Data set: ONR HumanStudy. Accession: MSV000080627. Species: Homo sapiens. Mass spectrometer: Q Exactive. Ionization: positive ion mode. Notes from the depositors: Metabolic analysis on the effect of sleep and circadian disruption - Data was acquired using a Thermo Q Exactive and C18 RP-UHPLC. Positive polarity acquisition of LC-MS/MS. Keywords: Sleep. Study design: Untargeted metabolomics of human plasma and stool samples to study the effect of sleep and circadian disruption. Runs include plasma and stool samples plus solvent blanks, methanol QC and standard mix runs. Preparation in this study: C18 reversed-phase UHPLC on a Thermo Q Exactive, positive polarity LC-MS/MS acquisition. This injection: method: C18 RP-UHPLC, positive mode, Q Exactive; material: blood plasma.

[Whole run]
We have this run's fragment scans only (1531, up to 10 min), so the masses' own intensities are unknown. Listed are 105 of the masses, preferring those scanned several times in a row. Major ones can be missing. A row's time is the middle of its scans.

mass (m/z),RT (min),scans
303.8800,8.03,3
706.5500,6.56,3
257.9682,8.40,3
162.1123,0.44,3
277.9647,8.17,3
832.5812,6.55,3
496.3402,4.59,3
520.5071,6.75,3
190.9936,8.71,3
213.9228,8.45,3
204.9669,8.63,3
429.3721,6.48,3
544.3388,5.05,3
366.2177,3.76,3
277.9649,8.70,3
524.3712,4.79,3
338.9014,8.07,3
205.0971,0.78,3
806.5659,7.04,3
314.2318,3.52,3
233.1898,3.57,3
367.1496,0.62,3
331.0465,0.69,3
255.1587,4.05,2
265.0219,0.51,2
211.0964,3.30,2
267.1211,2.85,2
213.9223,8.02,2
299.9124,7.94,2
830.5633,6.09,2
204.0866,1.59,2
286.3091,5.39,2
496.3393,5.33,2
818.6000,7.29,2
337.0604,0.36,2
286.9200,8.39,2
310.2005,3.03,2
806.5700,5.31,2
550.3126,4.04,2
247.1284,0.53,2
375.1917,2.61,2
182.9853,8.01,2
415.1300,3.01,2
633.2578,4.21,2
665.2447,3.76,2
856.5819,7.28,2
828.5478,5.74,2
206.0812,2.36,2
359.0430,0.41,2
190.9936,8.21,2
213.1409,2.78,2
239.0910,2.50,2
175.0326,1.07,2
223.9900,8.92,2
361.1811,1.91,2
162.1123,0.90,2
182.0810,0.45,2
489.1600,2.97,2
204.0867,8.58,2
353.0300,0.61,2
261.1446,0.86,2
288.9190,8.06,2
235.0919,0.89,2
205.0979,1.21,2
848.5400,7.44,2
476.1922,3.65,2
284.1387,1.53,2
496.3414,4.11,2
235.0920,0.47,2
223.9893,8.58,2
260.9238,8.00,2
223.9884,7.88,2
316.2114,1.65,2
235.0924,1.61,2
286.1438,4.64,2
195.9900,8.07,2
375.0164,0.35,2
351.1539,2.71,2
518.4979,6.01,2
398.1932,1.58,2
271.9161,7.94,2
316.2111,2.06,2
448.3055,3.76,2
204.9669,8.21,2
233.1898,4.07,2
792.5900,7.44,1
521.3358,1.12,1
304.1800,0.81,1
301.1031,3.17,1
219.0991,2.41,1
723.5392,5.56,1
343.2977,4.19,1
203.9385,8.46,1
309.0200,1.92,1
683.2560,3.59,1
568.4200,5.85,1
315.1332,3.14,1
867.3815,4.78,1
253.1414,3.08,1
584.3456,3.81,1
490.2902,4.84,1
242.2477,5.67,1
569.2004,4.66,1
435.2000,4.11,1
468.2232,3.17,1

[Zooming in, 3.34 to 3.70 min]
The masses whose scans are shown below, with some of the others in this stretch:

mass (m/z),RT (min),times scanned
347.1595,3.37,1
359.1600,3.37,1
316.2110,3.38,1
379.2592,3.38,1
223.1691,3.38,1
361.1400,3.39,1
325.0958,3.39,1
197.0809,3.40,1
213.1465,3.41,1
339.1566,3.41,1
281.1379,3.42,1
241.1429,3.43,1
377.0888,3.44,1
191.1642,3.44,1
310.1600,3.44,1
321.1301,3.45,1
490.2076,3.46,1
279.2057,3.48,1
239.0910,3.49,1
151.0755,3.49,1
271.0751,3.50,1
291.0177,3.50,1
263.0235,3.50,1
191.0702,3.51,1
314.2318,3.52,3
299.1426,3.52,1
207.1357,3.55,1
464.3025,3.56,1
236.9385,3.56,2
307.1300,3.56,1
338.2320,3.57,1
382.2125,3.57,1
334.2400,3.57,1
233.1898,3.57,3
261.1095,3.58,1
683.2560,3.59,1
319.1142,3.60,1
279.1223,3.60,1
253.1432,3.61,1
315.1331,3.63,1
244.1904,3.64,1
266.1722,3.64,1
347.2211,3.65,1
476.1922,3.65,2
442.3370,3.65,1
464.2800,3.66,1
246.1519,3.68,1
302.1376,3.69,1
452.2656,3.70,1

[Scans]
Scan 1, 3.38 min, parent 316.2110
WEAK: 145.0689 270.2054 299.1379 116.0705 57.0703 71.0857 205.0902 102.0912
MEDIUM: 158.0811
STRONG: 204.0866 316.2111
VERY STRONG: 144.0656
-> Likely formula C16H29NO5 ([M+H]+, ion C16H30NO5+). Estimated probability 0.99. Class: Carboxylic acids and derivatives.
Peaks: 316.2111 C16H30NO5+ precursor; 270.2054 C15H28NO3+; 204.0866 C8H14NO5+; 158.0811 C7H12NO3+; 144.0656 C6H10NO3+; 116.0705 C5H10NO2+; 71.0857 C5H11+; 57.0703 C4H9+

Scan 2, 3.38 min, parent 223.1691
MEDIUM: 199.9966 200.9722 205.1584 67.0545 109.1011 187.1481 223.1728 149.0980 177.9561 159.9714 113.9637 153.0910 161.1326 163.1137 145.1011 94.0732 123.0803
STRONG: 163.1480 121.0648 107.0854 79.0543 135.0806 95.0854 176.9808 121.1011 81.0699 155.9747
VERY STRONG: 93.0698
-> Ion formula C14H23O2+; adduct and structure open. Estimated probability 0.97.
Peaks: 205.1584 C14H21O+; 187.1481 C14H19+; 163.1480 C12H19+; 161.1326 C12H17+; 153.0910 C9H13O2+; 145.1011 C11H13+; 135.0806 C9H11O+; 123.0803 C8H11O+; 121.1011 C9H13+; 121.0648 C8H9O+; 109.1011 C8H13+; 107.0854 C8H11+; 95.0854 C7H11+; 93.0698 C7H9+; 81.0699 C6H9+; 79.0543 C6H7+; 67.0545 C5H7+

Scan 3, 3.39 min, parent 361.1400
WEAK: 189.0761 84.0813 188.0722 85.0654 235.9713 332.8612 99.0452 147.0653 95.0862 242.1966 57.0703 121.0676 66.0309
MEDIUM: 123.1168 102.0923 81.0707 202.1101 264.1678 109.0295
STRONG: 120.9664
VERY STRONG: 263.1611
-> Likely formula C14H27O7P ([M+Na]+, ion C14H27NaO7P+). Estimated probability 0.76.
Peaks: 263.1611 C14H24NaO3+; 147.0653 C6H11O4+; 123.1168 C9H15+; 95.0862 C7H11+; 85.0654 C5H9O+; 81.0707 C6H9+

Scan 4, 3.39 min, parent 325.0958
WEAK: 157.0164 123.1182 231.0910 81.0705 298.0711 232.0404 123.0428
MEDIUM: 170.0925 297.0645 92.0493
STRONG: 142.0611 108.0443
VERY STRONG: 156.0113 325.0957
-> Likely formula C13H16N4O4S ([M+H]+, ion C13H17N4O4S+). Estimated probability 0.99.
Structure candidates for C13H16N4O4S [M+H]+, most likely first: CCOc1nc(NS(=O)(=O)c2ccc(N)cc2)cc(OC)n1 (in silico) (0.09); CCOc1cc(NS(=O)(=O)c2ccc(N)cc2)nc(OC)n1 (in silico) (0.05); CCOc1cc(OC)nc(NS(=O)(=O)c2ccc(N)cc2)n1 (in silico) (0.03); other (0.83)
Peaks: 325.0957 C13H17N4O4S+ precursor; 297.0645 C11H13N4O4S+; 170.0925 C7H12N3O2+; 156.0113 C6H6NO2S+; 142.0611 C5H8N3O2+; 108.0443 C6H6NO+; 92.0493 C6H6N+

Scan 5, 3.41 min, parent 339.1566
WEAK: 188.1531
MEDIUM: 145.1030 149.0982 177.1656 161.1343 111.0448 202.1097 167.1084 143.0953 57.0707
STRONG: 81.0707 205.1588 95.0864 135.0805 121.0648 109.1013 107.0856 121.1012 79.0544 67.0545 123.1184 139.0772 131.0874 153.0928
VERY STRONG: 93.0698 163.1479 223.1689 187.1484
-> Likely formula C14H27O7P ([M+H]+, ion C14H28O7P+). This ion alone may not settle the call. Estimated probability 0.72.
Peaks: 163.1479 C12H19+; 135.0805 C9H11O+; 121.1012 C9H13+; 121.0648 C8H9O+; 111.0448 C6H7O2+; 109.1013 C8H13+; 107.0856 C8H11+; 95.0864 C7H11+; 93.0698 C7H9+; 81.0707 C6H9+; 79.0544 C6H7+; 67.0545 C5H7+; 57.0707 C4H9+

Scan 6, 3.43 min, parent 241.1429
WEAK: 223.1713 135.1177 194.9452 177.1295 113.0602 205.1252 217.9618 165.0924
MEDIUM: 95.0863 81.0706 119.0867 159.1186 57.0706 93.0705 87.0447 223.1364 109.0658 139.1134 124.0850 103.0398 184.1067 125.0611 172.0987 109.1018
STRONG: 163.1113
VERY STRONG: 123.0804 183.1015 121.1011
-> Likely formula C13H20O4 ([M+H]+, ion C13H21O4+). Estimated probability 0.78.
Peaks: 183.1015 C10H15O3+; 163.1113 C11H15O+; 135.1177 C10H15+; 123.0804 C8H11O+; 121.1011 C9H13+; 113.0602 C6H9O2+; 109.1018 C8H13+; 103.0398 C4H7O3+; 95.0863 C7H11+; 93.0705 C7H9+; 87.0447 C4H7O2+; 81.0706 C6H9+; 57.0706 C4H9+

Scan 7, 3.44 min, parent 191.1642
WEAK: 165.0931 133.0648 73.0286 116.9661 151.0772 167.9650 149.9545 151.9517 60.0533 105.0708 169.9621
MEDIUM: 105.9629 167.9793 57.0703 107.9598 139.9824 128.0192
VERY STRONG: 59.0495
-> Likely formula C10H22O3 ([M+H]+, ion C10H23O3+). Estimated probability 0.96. Class: Organooxygen compounds.
Structure candidates for C10H22O3 [M+H]+, most likely first: 1-(1-butoxypropan-2-yloxy)propan-2-ol, CCCCOCC(C)OCC(C)O (0.21); 3-(3-butoxypropoxy)propan-1-ol, CCCCOCCCOCCCO (in silico) (0.05); 2-(2-butoxypropoxy)propan-1-ol, CCCCOC(C)COC(C)CO (0.04); other (0.70)
Peaks: 73.0286 C3H5O2+; 59.0495 C3H7O+; 57.0703 C4H9+

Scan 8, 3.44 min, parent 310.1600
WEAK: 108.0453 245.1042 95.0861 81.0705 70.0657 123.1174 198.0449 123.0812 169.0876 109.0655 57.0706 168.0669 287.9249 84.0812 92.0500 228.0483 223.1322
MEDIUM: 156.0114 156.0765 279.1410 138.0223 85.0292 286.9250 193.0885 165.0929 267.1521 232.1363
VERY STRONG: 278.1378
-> Low-mass fragments fit 156.0765 C6H10N3O2+, 85.0292 C4H5O2+.

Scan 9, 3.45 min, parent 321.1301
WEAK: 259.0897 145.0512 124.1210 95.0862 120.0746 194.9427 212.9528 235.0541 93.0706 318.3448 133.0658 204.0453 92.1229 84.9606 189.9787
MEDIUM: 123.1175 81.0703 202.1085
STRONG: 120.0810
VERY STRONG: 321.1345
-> Low-mass fragments fit 123.1175 C9H15+, 120.0810 C8H10N+, 95.0862 C7H11+, 93.0706 C7H9+, 81.0703 C6H9+. Often a marker: 120.0810 (phenylalanine immonium); isomers are possible.

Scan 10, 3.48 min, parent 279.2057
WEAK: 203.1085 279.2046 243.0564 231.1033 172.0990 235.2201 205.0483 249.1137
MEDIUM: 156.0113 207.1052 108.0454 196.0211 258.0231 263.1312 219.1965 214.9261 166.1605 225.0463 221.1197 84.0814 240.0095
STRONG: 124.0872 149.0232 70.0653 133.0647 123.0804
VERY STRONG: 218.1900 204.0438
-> Low-mass fragments fit 84.0814 C5H10N+, 70.0653 C4H8N+. Often a marker: 70.0653 (proline immonium); isomers are possible.

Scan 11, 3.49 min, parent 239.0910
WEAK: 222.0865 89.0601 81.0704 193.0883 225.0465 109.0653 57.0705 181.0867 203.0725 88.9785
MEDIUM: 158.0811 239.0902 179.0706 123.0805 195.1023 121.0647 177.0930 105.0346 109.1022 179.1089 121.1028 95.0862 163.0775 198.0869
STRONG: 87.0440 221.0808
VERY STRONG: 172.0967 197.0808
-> Likely formula C12H14O5 ([M+H]+, ion C12H15O5+). Estimated probability 0.88.
Peaks: 239.0902 C12H15O5+ precursor; 221.0808 C12H13O4+; 197.0808 C10H13O4+; 195.1023 C11H15O3+; 181.0867 C10H13O3+; 179.0706 C10H11O3+; 123.0805 C8H11O+; 121.0647 C8H9O+; 109.0653 C7H9O+; 95.0862 C7H11+; 89.0601 C4H9O2+; 87.0440 C4H7O2+; 81.0704 C6H9+; 57.0705 C4H9+

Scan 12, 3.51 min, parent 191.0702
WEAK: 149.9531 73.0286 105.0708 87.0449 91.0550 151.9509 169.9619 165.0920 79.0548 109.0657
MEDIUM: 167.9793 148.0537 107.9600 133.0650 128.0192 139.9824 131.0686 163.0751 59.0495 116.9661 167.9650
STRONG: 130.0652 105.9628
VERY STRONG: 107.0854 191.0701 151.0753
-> Ion formula C11H11O3+; adduct and structure open.

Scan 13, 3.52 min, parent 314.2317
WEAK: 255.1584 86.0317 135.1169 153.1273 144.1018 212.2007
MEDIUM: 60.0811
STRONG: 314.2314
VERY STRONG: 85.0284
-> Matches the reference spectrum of CAR 10:1: C17H32NO4, ion [M]+.
Peaks: 314.2314 C17H32NO4+ precursor; 255.1584 C14H23O4+; 153.1273 C10H17O+; 135.1169 C10H15+; 85.0284 C4H5O2+; 60.0811 C3H10N+

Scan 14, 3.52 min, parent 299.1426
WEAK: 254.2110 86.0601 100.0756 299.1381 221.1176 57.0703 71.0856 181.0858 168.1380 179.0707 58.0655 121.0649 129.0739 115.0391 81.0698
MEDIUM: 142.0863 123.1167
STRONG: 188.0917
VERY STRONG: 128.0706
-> Low-mass fragments fit 123.1167 C9H15+, 86.0601 C4H8NO+.

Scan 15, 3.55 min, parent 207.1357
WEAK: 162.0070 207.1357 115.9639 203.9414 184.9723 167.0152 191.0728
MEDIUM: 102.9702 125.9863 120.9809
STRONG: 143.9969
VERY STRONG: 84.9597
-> Tentative composition C11H20NaO2+. This ion alone may not settle the call. Some main peaks are unassigned, so the spectrum may be mixed.

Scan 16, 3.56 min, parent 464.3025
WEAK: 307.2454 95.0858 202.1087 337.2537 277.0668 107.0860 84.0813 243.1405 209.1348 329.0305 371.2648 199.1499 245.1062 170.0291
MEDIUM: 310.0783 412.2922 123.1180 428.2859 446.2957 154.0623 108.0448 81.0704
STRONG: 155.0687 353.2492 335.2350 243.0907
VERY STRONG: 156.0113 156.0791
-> Tentative composition C26H42NO6+. A better scan would help confirm this.

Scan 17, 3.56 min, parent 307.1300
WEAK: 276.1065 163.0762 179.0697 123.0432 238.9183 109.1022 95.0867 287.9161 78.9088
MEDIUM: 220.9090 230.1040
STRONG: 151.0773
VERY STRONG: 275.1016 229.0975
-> Likely formula C15H18N2O5 ([M+H]+, ion C15H19N2O5+). A better scan would help confirm this. Estimated probability 0.79.
Peaks: 275.1016 C14H15N2O4+; 230.1040 C13H14N2O2+•; 229.0975 C13H13N2O2+; 179.0697 C10H11O3+; 163.0762 C10H11O2+; 123.0432 C7H7O2+

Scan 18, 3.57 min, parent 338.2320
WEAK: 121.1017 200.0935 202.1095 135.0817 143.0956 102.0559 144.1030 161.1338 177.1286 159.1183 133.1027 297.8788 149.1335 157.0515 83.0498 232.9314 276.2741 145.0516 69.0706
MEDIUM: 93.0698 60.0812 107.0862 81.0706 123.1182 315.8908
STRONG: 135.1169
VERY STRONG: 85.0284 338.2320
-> Likely formula C19H31NO4 ([M+H]+, ion C19H32NO4+). Estimated probability 0.76.
Peaks: 338.2320 C19H32NO4+ precursor; 135.1169 C10H15+; 121.1017 C9H13+; 107.0862 C8H11+; 102.0559 C4H8NO2+; 93.0698 C7H9+; 85.0284 C4H5O2+; 81.0706 C6H9+; 60.0812 C3H10N+

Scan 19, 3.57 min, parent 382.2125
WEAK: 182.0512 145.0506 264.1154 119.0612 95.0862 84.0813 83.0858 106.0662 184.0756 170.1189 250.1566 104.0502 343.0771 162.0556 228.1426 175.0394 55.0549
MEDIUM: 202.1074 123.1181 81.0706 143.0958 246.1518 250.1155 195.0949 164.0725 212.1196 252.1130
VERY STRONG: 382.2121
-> Low-mass fragments fit 104.0502 C7H6N+, 95.0862 C7H11+, 84.0813 C5H10N+, 83.0858 C6H11+, 81.0706 C6H9+, 55.0549 C4H7+. Often a marker: 84.0813 (lysine or pipecolate immonium); isomers are possible.

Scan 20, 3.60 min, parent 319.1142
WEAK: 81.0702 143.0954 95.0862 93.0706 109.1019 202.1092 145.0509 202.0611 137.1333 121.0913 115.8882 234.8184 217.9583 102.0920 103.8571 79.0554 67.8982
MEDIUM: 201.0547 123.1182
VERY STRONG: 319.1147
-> Tentative composition C15H20NaO6+. This ion alone may not settle the call.

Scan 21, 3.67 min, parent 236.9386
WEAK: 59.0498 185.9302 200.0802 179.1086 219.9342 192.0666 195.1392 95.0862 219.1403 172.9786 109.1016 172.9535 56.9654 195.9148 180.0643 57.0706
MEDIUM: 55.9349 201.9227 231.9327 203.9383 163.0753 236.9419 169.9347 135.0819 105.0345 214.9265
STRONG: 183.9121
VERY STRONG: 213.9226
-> Likely inorganic or metal-containing ion. Estimated probability 0.80.

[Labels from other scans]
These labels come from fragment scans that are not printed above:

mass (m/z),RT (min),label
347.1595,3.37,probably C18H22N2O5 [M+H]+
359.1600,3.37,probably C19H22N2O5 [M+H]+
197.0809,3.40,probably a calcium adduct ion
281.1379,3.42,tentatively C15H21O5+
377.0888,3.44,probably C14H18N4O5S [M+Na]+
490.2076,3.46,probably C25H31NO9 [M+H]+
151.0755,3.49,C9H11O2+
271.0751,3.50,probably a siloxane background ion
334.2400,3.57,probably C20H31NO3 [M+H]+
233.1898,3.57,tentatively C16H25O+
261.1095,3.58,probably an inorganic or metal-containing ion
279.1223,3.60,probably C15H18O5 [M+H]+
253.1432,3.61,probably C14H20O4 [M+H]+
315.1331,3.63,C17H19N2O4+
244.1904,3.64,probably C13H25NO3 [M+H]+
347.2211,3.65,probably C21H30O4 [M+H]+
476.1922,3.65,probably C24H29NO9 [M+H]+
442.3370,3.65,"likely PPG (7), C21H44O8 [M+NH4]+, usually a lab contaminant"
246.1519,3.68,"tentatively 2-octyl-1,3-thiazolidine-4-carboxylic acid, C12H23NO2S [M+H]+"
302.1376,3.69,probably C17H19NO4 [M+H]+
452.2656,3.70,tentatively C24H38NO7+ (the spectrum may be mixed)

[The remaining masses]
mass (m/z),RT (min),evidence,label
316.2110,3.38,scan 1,probably C16H29NO5 [M+H]+
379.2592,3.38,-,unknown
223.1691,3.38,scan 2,C14H23O2+
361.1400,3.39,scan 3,probably C14H27O7P [M+Na]+
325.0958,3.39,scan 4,probably C13H16N4O4S [M+H]+
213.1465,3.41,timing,probably [M+Na]+ of the molecule that gives 191.1642 (C10H22O3)
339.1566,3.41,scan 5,probably C14H27O7P [M+H]+
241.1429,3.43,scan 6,probably C13H20O4 [M+H]+
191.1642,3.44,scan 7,probably C10H22O3 [M+H]+
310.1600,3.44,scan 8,unknown
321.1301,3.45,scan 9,unknown
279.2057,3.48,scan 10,unknown
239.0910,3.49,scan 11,probably C12H14O5 [M+H]+
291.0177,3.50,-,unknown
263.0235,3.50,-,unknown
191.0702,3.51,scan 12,probably C11H11O3+
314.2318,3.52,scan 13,"putatively CAR 10:1, C17H32NO4 [M]+"
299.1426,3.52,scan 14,unknown
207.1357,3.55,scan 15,tentatively C11H20NaO2+ (the spectrum may be mixed)
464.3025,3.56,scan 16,tentatively C26H42NO6+
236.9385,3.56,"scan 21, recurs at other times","probably an inorganic or metal-containing ion (perhaps background, or a peak's tail)"
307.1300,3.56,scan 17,probably C15H18N2O5 [M+H]+
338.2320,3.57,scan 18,probably C19H31NO4 [M+H]+
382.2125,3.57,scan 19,unknown
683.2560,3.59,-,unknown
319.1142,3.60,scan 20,tentatively C15H20NaO6+
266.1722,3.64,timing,probably [M+Na]+ of the molecule that gives 244.1904 (C13H25NO3)
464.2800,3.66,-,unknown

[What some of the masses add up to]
- At 3.44 min, 2 masses probably come from one molecule, C10H22O3: 191.1642 [M+H]+ and 213.1465 [M+Na]+.
- At 3.64 min, 2 masses probably come from one molecule, C13H25NO3: 244.1904 [M+H]+ and 266.1722 [M+Na]+.